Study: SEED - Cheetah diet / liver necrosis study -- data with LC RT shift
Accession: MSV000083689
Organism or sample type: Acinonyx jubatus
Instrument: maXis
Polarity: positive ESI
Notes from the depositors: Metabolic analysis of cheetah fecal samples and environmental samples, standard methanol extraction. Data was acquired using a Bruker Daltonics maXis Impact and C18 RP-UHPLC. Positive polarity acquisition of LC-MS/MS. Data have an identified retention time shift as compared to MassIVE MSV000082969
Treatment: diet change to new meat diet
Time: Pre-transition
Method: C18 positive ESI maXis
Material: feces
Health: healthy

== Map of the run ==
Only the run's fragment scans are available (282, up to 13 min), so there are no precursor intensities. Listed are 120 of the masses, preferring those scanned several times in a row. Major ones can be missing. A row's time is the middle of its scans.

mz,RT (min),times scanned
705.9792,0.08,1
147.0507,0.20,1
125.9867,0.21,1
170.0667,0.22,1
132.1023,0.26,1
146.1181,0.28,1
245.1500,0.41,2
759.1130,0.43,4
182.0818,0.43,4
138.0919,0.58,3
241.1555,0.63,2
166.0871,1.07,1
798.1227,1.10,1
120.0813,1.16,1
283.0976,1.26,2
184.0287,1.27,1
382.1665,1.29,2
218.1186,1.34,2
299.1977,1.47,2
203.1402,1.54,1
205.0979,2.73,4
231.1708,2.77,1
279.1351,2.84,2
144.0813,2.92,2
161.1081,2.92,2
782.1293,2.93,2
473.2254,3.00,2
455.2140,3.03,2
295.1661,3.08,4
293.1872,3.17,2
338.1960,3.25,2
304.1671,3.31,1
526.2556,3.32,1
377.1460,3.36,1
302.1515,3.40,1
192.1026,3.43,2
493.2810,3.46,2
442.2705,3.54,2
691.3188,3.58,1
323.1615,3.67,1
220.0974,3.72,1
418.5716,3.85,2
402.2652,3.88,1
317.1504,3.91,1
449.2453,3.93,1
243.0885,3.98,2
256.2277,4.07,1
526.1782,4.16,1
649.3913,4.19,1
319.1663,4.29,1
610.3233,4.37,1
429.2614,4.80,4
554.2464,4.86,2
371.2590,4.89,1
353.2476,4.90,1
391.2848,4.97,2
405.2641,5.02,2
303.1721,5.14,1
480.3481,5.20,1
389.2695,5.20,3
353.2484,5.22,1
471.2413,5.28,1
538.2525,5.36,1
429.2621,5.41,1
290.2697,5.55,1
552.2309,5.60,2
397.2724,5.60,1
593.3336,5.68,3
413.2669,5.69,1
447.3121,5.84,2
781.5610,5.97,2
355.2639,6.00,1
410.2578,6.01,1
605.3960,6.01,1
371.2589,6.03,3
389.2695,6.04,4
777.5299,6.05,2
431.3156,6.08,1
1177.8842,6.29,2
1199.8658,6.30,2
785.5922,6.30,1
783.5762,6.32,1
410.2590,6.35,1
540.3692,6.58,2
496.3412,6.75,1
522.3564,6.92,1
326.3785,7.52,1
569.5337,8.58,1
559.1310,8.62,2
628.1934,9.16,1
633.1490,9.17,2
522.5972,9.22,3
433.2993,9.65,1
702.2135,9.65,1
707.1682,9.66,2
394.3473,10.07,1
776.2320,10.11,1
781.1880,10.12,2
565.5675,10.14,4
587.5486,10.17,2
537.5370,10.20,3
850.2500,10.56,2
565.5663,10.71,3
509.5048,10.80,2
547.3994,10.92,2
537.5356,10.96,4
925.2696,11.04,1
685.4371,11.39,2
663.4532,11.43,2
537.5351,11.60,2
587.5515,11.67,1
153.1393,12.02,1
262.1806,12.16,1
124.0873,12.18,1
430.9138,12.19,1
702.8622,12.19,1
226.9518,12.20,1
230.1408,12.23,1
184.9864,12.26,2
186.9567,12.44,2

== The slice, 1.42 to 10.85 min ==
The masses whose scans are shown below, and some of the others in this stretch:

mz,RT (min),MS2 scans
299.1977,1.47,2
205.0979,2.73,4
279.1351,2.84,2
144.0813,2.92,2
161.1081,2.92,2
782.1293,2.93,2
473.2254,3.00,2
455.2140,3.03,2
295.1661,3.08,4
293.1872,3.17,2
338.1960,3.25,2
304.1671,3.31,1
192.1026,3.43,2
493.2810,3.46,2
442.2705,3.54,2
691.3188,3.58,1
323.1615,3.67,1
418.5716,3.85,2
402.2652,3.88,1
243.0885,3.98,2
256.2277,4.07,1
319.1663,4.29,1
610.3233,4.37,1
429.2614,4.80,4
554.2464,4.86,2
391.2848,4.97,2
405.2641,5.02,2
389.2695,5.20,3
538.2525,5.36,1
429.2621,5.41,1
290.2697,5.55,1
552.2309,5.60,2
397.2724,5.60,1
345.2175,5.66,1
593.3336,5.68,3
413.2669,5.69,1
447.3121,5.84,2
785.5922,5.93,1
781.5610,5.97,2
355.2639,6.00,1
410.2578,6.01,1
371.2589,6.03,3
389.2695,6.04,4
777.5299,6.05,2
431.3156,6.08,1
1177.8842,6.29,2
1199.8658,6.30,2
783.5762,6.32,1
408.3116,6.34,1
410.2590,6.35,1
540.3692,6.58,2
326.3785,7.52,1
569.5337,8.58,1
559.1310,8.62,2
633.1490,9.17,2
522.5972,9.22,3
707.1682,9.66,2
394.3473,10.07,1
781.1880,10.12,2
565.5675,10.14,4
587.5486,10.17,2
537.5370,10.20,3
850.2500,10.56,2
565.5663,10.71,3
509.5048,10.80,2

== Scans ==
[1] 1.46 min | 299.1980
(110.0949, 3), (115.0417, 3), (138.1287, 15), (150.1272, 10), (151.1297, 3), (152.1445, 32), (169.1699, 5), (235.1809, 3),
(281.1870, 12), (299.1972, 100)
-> C15H27N2O4+; most likely C15H26N2O4 as [M+H]+. No structure assigned. Estimated probability 0.96. Class: Quinolizidines.
Annotated peaks:
  138.1287 C9H16N+
  150.1272 C10H16N+
  152.1445 C10H18N+
  169.1699 C10H21N2+
  235.1809 C14H23N2O+ loss of CH2O2 + H2O
  281.1870 C15H25N2O3+ loss of H2O
  299.1972 precursor
Structure candidates for C15H26N2O4 [M+H]+, most likely first:
  O=C(O)CCC(O)C(=O)NCC1CCCN2CCCCC12 (in silico), p=16%
  O=C(CC(O)CO)C(=O)NCC1CCCN2CCCCC12 (in silico), p=3%
  other, p=81%

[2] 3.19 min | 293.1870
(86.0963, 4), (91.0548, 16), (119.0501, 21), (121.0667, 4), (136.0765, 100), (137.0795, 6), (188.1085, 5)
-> The ion is C16H25N2O3+. Estimated probability 0.99. Class: Carboxylic acids and derivatives.
Annotated peaks:
  86.0963 C5H12N+
  91.0548 C7H7+
  119.0501 C8H7O+
  136.0765 C8H10NO+
  188.1085 C12H14NO+

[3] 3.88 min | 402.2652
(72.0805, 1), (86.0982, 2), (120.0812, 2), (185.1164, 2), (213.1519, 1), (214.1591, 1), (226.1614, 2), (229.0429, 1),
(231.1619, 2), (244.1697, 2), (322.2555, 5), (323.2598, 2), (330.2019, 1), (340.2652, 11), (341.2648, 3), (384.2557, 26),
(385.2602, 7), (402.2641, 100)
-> C24H36NO4+; most likely C24H35NO4 as [M+H]+. No structure assigned. Estimated probability 0.86.
Annotated peaks:
  72.0805 C4H10N+
  120.0812 C8H10N+
  214.1591 C15H20N+
  244.1697 C16H22NO+
  322.2555 C23H32N+ loss of CH4O4
  340.2652 C23H34NO+ loss of CH2O3
  384.2557 C24H34NO3+ loss of H2O
  402.2641 precursor

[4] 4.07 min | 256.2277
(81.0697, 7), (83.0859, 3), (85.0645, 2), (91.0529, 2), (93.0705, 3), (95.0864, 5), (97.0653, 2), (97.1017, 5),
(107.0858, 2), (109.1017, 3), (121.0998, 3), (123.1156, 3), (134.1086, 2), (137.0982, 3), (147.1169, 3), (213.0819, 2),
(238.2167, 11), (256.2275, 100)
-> The ion is C15H30NO2+. Estimated probability 0.99.
Annotated peaks:
  81.0697 C6H9+
  83.0859 C6H11+
  85.0645 C5H9O+
  93.0705 C7H9+
  95.0864 C7H11+
  97.0653 C6H9O+
  97.1017 C7H13+
  107.0858 C8H11+
  109.1017 C8H13+
  134.1086 C10H14+•
  238.2167 C15H28NO+ loss of H2O
  256.2275 precursor

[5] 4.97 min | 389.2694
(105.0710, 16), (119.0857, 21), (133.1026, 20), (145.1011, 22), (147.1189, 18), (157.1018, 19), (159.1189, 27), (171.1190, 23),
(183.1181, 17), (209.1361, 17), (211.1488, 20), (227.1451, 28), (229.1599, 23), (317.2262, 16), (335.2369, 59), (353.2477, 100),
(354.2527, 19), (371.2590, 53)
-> Level 2: 3alpha,6beta,7beta,12alpha-Tetrahydroxy-5beta-cholan-24-oic Acid | C24H40O6 | [M+H-2H2O]+ | CC(CCC(=O)O)C1CCC2C3C(O)C(O)C4CC(O)CCC4(C)C3CC(O)C12C. Class: Lipids and lipid-like molecules / Steroids and steroid derivatives.
Annotated peaks:
  105.0710 C8H9+
  119.0857 C9H11+
  133.1026 C10H13+
  145.1011 C11H13+
  157.1018 C12H13+
  183.1181 C14H15+
  211.1488 C16H19+
  227.1451 C16H19O+
  229.1599 C16H21O+
  317.2262 C24H29+
  335.2369 C24H31O+ loss of 3 H2O
  353.2477 C24H33O2+ loss of 2 H2O
  371.2590 C24H35O3+ loss of H2O

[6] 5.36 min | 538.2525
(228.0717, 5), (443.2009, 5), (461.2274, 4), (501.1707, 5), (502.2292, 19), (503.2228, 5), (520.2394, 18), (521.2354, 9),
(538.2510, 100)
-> Best ion formula, uncertain: C30H34F2N3O4+. This scan alone may not settle the call. Estimated probability 0.64.
Annotated peaks:
  502.2292 C30H30F2N3O2+ loss of 2 H2O
  520.2394 C30H32F2N3O3+ loss of H2O
  538.2510 precursor
Structure candidates for C30H33F2N3O4 [M+H]+, most likely first:
  CC(C)(O)c1ccc(CN2CCC(c3ccc4ncc(C5CCC(=O)NC5=O)cc4c3F)C(C)(O)C2)cc1F, p=12%
  Cc1cccc(C(F)F)c1Oc1ccc(C(C)(C)O)cc1-c1cn(C)c(=O)c2[nH]c(C(=O)NC(C)(C)C)cc12, p=3%
  other, p=85%

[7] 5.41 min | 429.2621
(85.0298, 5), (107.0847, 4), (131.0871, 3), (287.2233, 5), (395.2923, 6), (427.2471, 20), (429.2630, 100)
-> The ion is C24H38NaO5+. This scan alone may not settle the call.

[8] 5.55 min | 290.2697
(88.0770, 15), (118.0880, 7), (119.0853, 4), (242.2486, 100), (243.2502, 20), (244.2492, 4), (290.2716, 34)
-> Best ion formula, uncertain: C16H36NO3+. Estimated probability 0.50.
Annotated peaks:
  88.0770 C4H10NO+
  119.0853 C9H11+
  242.2486 C15H32NO+ loss of CH4O2
  290.2716 precursor
Structure candidates for C16H36NO3 [M]+, most likely first:
  dodecyl-hydroxy-bis(2-hydroxyethyl)azanium, CCCCCCCCCCCC[N+](O)(CCO)CCO, p=43%
  other, p=57%

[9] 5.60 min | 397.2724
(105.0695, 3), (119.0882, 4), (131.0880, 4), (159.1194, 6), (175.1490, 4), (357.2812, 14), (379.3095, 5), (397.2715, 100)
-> C24H38NaO3+; most likely C24H38O3 as [M+Na]+. No structure assigned. Estimated probability 0.70.
Annotated peaks:
  105.0695 C8H9+
  175.1490 C13H19+
  357.2812 C24H37O2+ loss of HNaO
  397.2715 precursor

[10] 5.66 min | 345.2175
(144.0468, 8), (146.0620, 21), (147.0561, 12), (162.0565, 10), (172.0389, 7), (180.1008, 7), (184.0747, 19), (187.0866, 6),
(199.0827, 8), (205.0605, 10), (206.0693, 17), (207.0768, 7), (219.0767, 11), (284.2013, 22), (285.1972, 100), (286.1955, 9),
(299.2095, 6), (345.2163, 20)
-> C20H29N2O3+; most likely C20H28N2O3 as [M+H]+. No structure assigned. Estimated probability 0.83.
Annotated peaks:
  147.0561 C8H7N2O+
  162.0565 C9H8NO2+
  172.0389 C10H6NO2+
  187.0866 C11H11N2O+
  205.0605 C10H9N2O3+
  206.0693 C10H10N2O3+•
  207.0768 C10H11N2O3+
  219.0767 C11H11N2O3+
  284.2013 C19H26NO+ loss of CH3NO2
  285.1972 C18H25N2O+ loss of C2H4O2
  345.2163 precursor

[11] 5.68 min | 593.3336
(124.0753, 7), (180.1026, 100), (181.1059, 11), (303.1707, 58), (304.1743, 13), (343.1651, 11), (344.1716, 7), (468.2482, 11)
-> C33H45N4O6+; most likely C33H44N4O6 as [M+H]+. No structure assigned. Estimated probability 0.99. Class: Tetrapyrroles and derivatives.
Annotated peaks:
  124.0753 C7H10NO+
  180.1026 C10H14NO2+
  303.1707 C17H23N2O3+
  343.1651 C19H23N2O4+
  468.2482 C26H34N3O5+
Structure candidates for C33H44N4O6 [M+H]+, most likely first:
  Urobilinogen, CCC1=C(C)C(Cc2[nH]c(Cc3[nH]c(CC4NC(=O)C(C)=C4CC)c(C)c3CCC(=O)O)c(CCC(=O)O)c2C)NC1=O, p=47%
  CCC1=C(C)C(Cc2[nH]c(Cc3[nH]c(CC4NC(=O)C(CC)=C4C)c(C)c3CCC(=O)O)c(CCC(=O)O)c2C)NC1=O, p=14%
  other, p=39%

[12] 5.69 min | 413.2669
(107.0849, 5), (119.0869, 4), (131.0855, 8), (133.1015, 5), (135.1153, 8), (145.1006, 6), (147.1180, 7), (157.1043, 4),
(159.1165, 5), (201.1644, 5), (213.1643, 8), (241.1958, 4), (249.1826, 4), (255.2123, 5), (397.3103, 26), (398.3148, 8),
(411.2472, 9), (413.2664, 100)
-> C24H38NaO4+; most likely C24H38O4 as [M+Na]+. No structure assigned. Estimated probability 0.71. Class: Steroids and steroid derivatives.
Annotated peaks:
  107.0849 C8H11+
  119.0869 C9H11+
  131.0855 C10H11+
  133.1015 C10H13+
  147.1180 C11H15+
  159.1165 C12H15+
  201.1644 C15H21+
  213.1643 C16H21+
  241.1958 C18H25+
  249.1826 C14H26NaO2+
  255.2123 C19H27+
  413.2664 precursor
Structure candidates for C24H38O4 [M+Na]+, most likely first:
  Apocholic acid, CC(CCC(=O)O)C1CCC2=C3CCC4CC(O)CCC4(C)C3CC(O)C21C, p=29%
  7alpha,12alpha-Dihydroxy-5beta-chol-2-en-24-oic Acid, CC(CCC(=O)O)C1CCC2C3C(O)CC4CC=CCC4(C)C3CC(O)C12C, p=5%
  other, p=66%

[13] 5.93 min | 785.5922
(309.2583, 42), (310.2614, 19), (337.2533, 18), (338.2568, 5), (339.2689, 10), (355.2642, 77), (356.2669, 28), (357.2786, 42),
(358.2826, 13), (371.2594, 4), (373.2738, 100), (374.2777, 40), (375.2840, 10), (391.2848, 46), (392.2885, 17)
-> Best ion formula, uncertain: C48H81O8+. Estimated probability 0.58.
Annotated peaks:
  309.2583 C23H33+
  337.2533 C24H33O+
  339.2689 C24H35O+
  355.2642 C24H35O2+
  357.2786 C24H37O2+
  371.2594 C24H35O3+
  373.2738 C24H37O3+
  391.2848 C24H39O4+

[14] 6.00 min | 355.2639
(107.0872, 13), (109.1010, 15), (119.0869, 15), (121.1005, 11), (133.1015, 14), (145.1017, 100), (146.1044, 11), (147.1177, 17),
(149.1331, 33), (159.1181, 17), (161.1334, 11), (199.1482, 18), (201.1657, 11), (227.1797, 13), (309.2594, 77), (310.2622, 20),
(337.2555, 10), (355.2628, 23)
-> Likely 12-Ketolithocholic acid, CC(CCC(=O)O)C1CCC2C3CCC4CC(O)CCC4(C)C3CC(=O)C12C (C24H38O4, [M+H-2H2O]+). Estimated probability 0.70. Class: Steroids and steroid derivatives.
Annotated peaks:
  109.1010 C8H13+
  119.0869 C9H11+
  133.1015 C10H13+
  145.1017 C11H13+
  147.1177 C11H15+
  149.1331 C11H17+
  159.1181 C12H15+
  161.1334 C12H17+
  199.1482 C15H19+
  201.1657 C15H21+
  227.1797 C17H23+
  309.2594 C23H33+ loss of CH2O2
  337.2555 C24H33O+ loss of H2O
  355.2628 precursor
Structure candidates for C24H38O4 [M+H-2H2O]+, most likely first:
  12-Ketolithocholic acid, CC(CCC(=O)O)C1CCC2C3CCC4CC(O)CCC4(C)C3CC(=O)C12C, p=70%
  other, p=30%

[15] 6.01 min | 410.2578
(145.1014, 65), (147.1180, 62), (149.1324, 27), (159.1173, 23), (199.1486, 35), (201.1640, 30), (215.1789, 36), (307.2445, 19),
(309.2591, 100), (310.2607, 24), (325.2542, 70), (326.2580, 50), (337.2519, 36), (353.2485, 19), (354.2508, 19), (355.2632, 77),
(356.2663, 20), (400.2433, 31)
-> By mass alone: 159.1173 C12H15+, 149.1324 C11H17+, 147.1180 C11H15+, 145.1014 C11H13+. No formula scored well. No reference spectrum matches.

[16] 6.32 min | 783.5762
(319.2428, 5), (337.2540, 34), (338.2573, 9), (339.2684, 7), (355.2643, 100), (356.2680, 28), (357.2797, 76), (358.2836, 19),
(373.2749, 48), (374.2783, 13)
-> Tentatively CC(CCC(=O)O)C1CCC2C3C(O)CC4CC(OC(=O)CCC(C)C5CCC6C7C(O)CC8CC(O)CCC8(C)C7CC(O)C56C)CCC4(C)C3CCC12C or a related isomer (C48H78O8, [M+H]+). Estimated probability 0.52.
Annotated peaks:
  319.2428 C24H31+
  337.2540 C24H33O+
  339.2684 C24H35O+
  355.2643 C24H35O2+
  357.2797 C24H37O2+
  373.2749 C24H37O3+
Structure candidates for C48H78O8 [M+H]+, most likely first:
  CC(CCC(=O)O)C1CCC2C3C(O)CC4CC(OC(=O)CCC(C)C5CCC6C7C(O)CC8CC(O)CCC8(C)C7CC(O)C56C)CCC4(C)C3CCC12C, p=38%
  CC(CCC(=O)OC1CCC2(C)C(C1)CC(O)C1C2CC(O)C2(C)C(C(C)CCC(=O)O)CCC12)C1CCC2C3CCC4CC(O)CCC4(C)C3CC(O)C12C, p=10%
  CC(CCC(=O)OC1CCC2(C)C(C1)CC(O)C1C2CC(O)C2(C)C(C(C)CCC(=O)O)CCC12)C1CCC2C3C(O)CC4CC(O)CCC4(C)C3CCC12C, p=7%
  other, p=45%

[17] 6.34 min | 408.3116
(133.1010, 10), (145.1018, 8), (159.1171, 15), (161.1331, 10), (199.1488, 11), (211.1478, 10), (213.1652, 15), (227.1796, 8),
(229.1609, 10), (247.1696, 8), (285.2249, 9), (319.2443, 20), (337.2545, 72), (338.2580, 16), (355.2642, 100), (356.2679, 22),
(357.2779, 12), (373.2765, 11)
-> Tentatively 7alpha-hydroxy-3-oxo-5beta-cholan-24-oate, CC(CCC(=O)O)C1CCC2C3C(O)CC4CC(=O)CCC4(C)C3CCC12C or a related isomer (C24H38O4, [M+NH4]+). Estimated probability 0.67. Class: Steroids and steroid derivatives.
Annotated peaks:
  133.1010 C10H13+
  145.1018 C11H13+
  159.1171 C12H15+
  161.1331 C12H17+
  199.1488 C15H19+
  211.1478 C16H19+
  213.1652 C16H21+
  247.1696 C16H23O2+
  319.2443 C24H31+
  337.2545 C24H33O+
  355.2642 C24H35O2+ loss of 2 H2O + NH3
  373.2765 C24H37O3+ loss of H2O + NH3
Structure candidates for C24H38O4 [M+NH4]+, most likely first:
  7alpha-hydroxy-3-oxo-5beta-cholan-24-oate, CC(CCC(=O)O)C1CCC2C3C(O)CC4CC(=O)CCC4(C)C3CCC12C, p=40%
  12alpha-hydroxy-3-oxo-5beta-cholan-24-oate, CC(CCC(=O)O)C1CCC2C3CCC4CC(=O)CCC4(C)C3CC(O)C12C, p=24%
  3beta-Hydroxy-11-oxo-5beta-cholan-24-oic Acid, CC(CCC(=O)O)C1CCC2C3CCC4CC(O)CCC4(C)C3C(=O)CC12C, p=6%
  CC(CCC(=O)O)C1CCC2C3CC(=O)C4CC(O)CCC4(C)C3CCC12C, p=5%
  other, p=25%

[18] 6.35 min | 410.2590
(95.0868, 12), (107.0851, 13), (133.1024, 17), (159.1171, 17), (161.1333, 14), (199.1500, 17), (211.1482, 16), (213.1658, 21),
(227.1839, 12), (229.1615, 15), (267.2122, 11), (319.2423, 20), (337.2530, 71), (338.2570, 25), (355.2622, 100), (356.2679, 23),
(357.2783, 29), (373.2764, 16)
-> By mass alone: 161.1333 C12H17+, 159.1171 C12H15+, 133.1024 C10H13+, 95.0868 C7H11+. No formula scored well. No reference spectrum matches.

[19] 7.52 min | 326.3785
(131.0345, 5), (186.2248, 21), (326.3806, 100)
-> The ion is C22H48N+. This scan alone may not settle the call.

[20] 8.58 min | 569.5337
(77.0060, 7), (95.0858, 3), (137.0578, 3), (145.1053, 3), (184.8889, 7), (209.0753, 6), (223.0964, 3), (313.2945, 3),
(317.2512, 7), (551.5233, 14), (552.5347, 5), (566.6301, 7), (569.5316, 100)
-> Likely inorganic or metal-containing ion. Estimated probability 0.80.

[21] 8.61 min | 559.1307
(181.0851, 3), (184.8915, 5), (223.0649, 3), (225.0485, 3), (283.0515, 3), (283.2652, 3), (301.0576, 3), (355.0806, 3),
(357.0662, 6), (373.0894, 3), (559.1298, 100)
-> Best ion formula, uncertain: C25H27N4O7S2+. This scan alone may not settle the call. Estimated probability 0.57.
Annotated peaks:
  181.0851 C8H11N3O2+•
  357.0662 C16H13N4O4S+
  559.1298 precursor
Structure candidates for C25H26N4O7S2 [M+H]+, most likely first:
  COc1cccc(C=NNC(=O)C2CN(S(=O)(=O)c3ccccc3)CCN2S(=O)(=O)c2ccccc2)c1O, p=19%
  COc1cc(C=NNC(=O)C2CN(S(=O)(=O)c3ccccc3)CCN2S(=O)(=O)c2ccccc2)ccc1O, p=5%
  other, p=76%

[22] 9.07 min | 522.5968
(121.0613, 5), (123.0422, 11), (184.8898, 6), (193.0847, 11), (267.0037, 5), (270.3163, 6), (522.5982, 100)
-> Best ion formula, uncertain: C36H76N+. This scan alone may not settle the call.

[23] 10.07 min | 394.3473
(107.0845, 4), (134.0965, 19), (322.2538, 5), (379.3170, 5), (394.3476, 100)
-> [M+H]+ of C28H43N; best candidate, uncertain: DODPA, CC(C)(C)CC(C)(C)c1ccc(Nc2ccc(C(C)(C)CC(C)(C)C)cc2)cc1. Estimated probability 0.56. Class: Benzene and substituted derivatives.
Annotated peaks:
  134.0965 C9H12N+
  322.2538 C23H32N+ loss of C5H12
  394.3476 precursor
Structure candidates for C28H43N [M+H]+, most likely first:
  DODPA, CC(C)(C)CC(C)(C)c1ccc(Nc2ccc(C(C)(C)CC(C)(C)C)cc2)cc1, p=56%
  CCCCCC(C)(C)c1ccc(Nc2ccc(C(C)(C)CCCCC)cc2)cc1, p=5%
  CCCC(C)C(C)(C)c1ccc(Nc2ccc(C(C)(C)C(C)CCC)cc2)cc1, p=3%
  other, p=36%

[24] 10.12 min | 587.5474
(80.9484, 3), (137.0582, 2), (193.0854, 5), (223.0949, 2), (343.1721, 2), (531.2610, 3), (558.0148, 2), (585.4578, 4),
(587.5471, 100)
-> The ion is C36H72N2NaO2+. Another ion of the same compound would help confirm this.

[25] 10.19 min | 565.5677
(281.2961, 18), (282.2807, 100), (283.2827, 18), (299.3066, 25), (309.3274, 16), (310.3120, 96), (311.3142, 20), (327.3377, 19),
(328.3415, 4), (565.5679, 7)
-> Likely N-[2-(hexadecanoylamino)ethyl]octadecanamide, CCCCCCCCCCCCCCCCCC(=O)NCCNC(=O)CCCCCCCCCCCCCCC or a close isomer (C36H72N2O2, [M+H]+). Estimated probability 0.73. Class: Fatty Acyls.
Annotated peaks:
  281.2961 C18H37N2+
  282.2807 C18H36NO+
  299.3066 C18H39N2O+
  309.3274 C20H41N2+
  310.3120 C20H40NO+
  327.3377 C20H43N2O+
  565.5679 precursor

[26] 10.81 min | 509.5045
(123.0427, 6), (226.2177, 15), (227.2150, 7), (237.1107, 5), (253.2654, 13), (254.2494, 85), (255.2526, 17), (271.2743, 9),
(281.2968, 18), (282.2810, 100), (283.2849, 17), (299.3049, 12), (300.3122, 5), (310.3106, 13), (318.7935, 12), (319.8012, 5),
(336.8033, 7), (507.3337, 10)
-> C32H65N2O2+; most likely C32H64N2O2 as [M+H]+. No structure assigned. Estimated probability 0.93. Class: Fatty Acyls.
Annotated peaks:
  226.2177 C14H28NO+
  253.2654 C16H33N2+
  254.2494 C16H32NO+
  271.2743 C16H35N2O+
  281.2968 C18H37N2+
  282.2810 C18H36NO+
  299.3049 C18H39N2O+
  310.3106 C20H40NO+
Structure candidates for C32H64N2O2 [M+H]+, most likely first:
  N-[2-(tetradecanoylamino)ethyl]hexadecanamide, CCCCCCCCCCCCCCCC(=O)NCCNC(=O)CCCCCCCCCCCCC, p=50%
  other, p=50%

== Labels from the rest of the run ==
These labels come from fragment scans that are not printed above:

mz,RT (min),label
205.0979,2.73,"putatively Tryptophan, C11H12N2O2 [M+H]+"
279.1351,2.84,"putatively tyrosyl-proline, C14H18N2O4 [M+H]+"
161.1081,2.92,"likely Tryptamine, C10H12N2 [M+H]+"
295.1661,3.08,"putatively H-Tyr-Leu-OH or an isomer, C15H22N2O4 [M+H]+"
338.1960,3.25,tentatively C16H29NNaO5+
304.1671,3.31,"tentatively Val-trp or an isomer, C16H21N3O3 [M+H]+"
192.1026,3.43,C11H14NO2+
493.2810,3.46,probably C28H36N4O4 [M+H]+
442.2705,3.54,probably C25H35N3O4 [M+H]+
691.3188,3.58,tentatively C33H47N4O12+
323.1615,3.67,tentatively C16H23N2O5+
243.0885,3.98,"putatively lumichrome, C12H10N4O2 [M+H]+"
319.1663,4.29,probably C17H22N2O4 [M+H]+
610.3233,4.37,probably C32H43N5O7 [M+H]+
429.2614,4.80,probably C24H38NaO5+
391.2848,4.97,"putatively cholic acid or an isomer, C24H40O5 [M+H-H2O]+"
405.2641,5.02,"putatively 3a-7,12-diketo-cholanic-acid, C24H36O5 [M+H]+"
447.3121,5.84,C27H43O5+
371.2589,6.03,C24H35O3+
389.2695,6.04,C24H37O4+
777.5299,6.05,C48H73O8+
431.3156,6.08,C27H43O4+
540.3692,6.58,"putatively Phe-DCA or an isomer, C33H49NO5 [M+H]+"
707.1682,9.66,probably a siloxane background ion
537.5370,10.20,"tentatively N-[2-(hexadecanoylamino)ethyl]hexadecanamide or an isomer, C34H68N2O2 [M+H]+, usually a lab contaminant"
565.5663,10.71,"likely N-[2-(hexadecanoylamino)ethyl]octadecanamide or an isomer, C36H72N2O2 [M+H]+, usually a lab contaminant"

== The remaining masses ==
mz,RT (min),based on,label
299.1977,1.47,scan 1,probably C15H26N2O4 [M+H]+
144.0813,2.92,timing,probably [M+H-NH3]+ of the molecule that gives 161.1081 (likely Tryptamine)
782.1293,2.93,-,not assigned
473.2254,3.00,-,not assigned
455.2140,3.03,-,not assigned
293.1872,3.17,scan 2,C16H25N2O3+
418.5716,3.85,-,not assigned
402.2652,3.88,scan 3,probably C24H35NO4 [M+H]+
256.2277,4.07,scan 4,C15H30NO2+
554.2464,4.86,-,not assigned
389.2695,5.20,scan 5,"putatively 3alpha,6beta,7beta,12alpha-Tetrahydroxy-5beta-cholan-24-oic Acid, C24H40O6 [M+H-2H2O]+"
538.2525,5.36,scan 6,tentatively C30H34F2N3O4+
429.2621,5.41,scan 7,probably C24H38NaO5+
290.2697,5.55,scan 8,tentatively C16H36NO3+
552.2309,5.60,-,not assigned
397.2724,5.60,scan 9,probably C24H38O3 [M+Na]+
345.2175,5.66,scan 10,probably C20H28N2O3 [M+H]+
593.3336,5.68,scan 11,probably C33H44N4O6 [M+H]+
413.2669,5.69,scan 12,probably C24H38O4 [M+Na]+
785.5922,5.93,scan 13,tentatively C48H81O8+
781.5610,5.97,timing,probably [2M+H]+ of the molecule that gives 355.2639 (likely 12-Ketolithocholic acid)
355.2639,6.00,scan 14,"likely 12-Ketolithocholic acid, C24H38O4 [M+H-2H2O]+"
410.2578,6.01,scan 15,not assigned
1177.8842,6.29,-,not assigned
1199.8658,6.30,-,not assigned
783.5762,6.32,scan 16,"tentatively CC(CCC(=O)O)C1CCC2C3C(O)CC4CC(OC(=O)CCC(C)C5CCC6C7C(O)CC8CC(O)CCC8(C)C7CC(O)C56C)CCC4(C)C3CCC12C or an isomer, C48H78O8 [M+H]+"
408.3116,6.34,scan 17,"tentatively 7alpha-hydroxy-3-oxo-5beta-cholan-24-oate or an isomer, C24H38O4 [M+NH4]+"
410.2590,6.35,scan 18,not assigned
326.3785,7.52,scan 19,probably C22H48N+
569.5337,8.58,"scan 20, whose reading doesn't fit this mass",not assigned
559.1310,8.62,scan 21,tentatively C25H27N4O7S2+
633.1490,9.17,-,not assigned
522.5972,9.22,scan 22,tentatively C36H76N+
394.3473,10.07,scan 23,"tentatively DODPA, C28H43N [M+H]+, usually a lab contaminant"
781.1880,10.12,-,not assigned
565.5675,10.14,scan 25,"likely N-[2-(hexadecanoylamino)ethyl]octadecanamide or an isomer, C36H72N2O2 [M+H]+, usually a lab contaminant"
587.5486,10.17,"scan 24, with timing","probably [M+Na]+ of the molecule that gives 565.5675 (likely N-[2-(hexadecanoylamino)ethyl]octadecanamide or an isomer), usually a lab contaminant"
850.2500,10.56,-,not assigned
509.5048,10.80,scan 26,probably C32H64N2O2 [M+H]+

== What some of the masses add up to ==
- At 2.92 min, 2 masses probably come from one molecule, likely Tryptamine (C10H12N2): 161.1081 [M+H]+ and 144.0813 [M+H-NH3]+.
- At 6.00 min, 2 masses probably come from one molecule, likely 12-Ketolithocholic acid (C24H38O4): 355.2639 [M+H-2H2O]+ and 781.5610 [2M+H]+.
- At 10.14 min, 2 masses probably come from one molecule, likely N-[2-(hexadecanoylamino)ethyl]octadecanamide or an isomer (C36H72N2O2), usually a lab contaminant: 565.5675 [M+H]+ and 587.5486 [M+Na]+.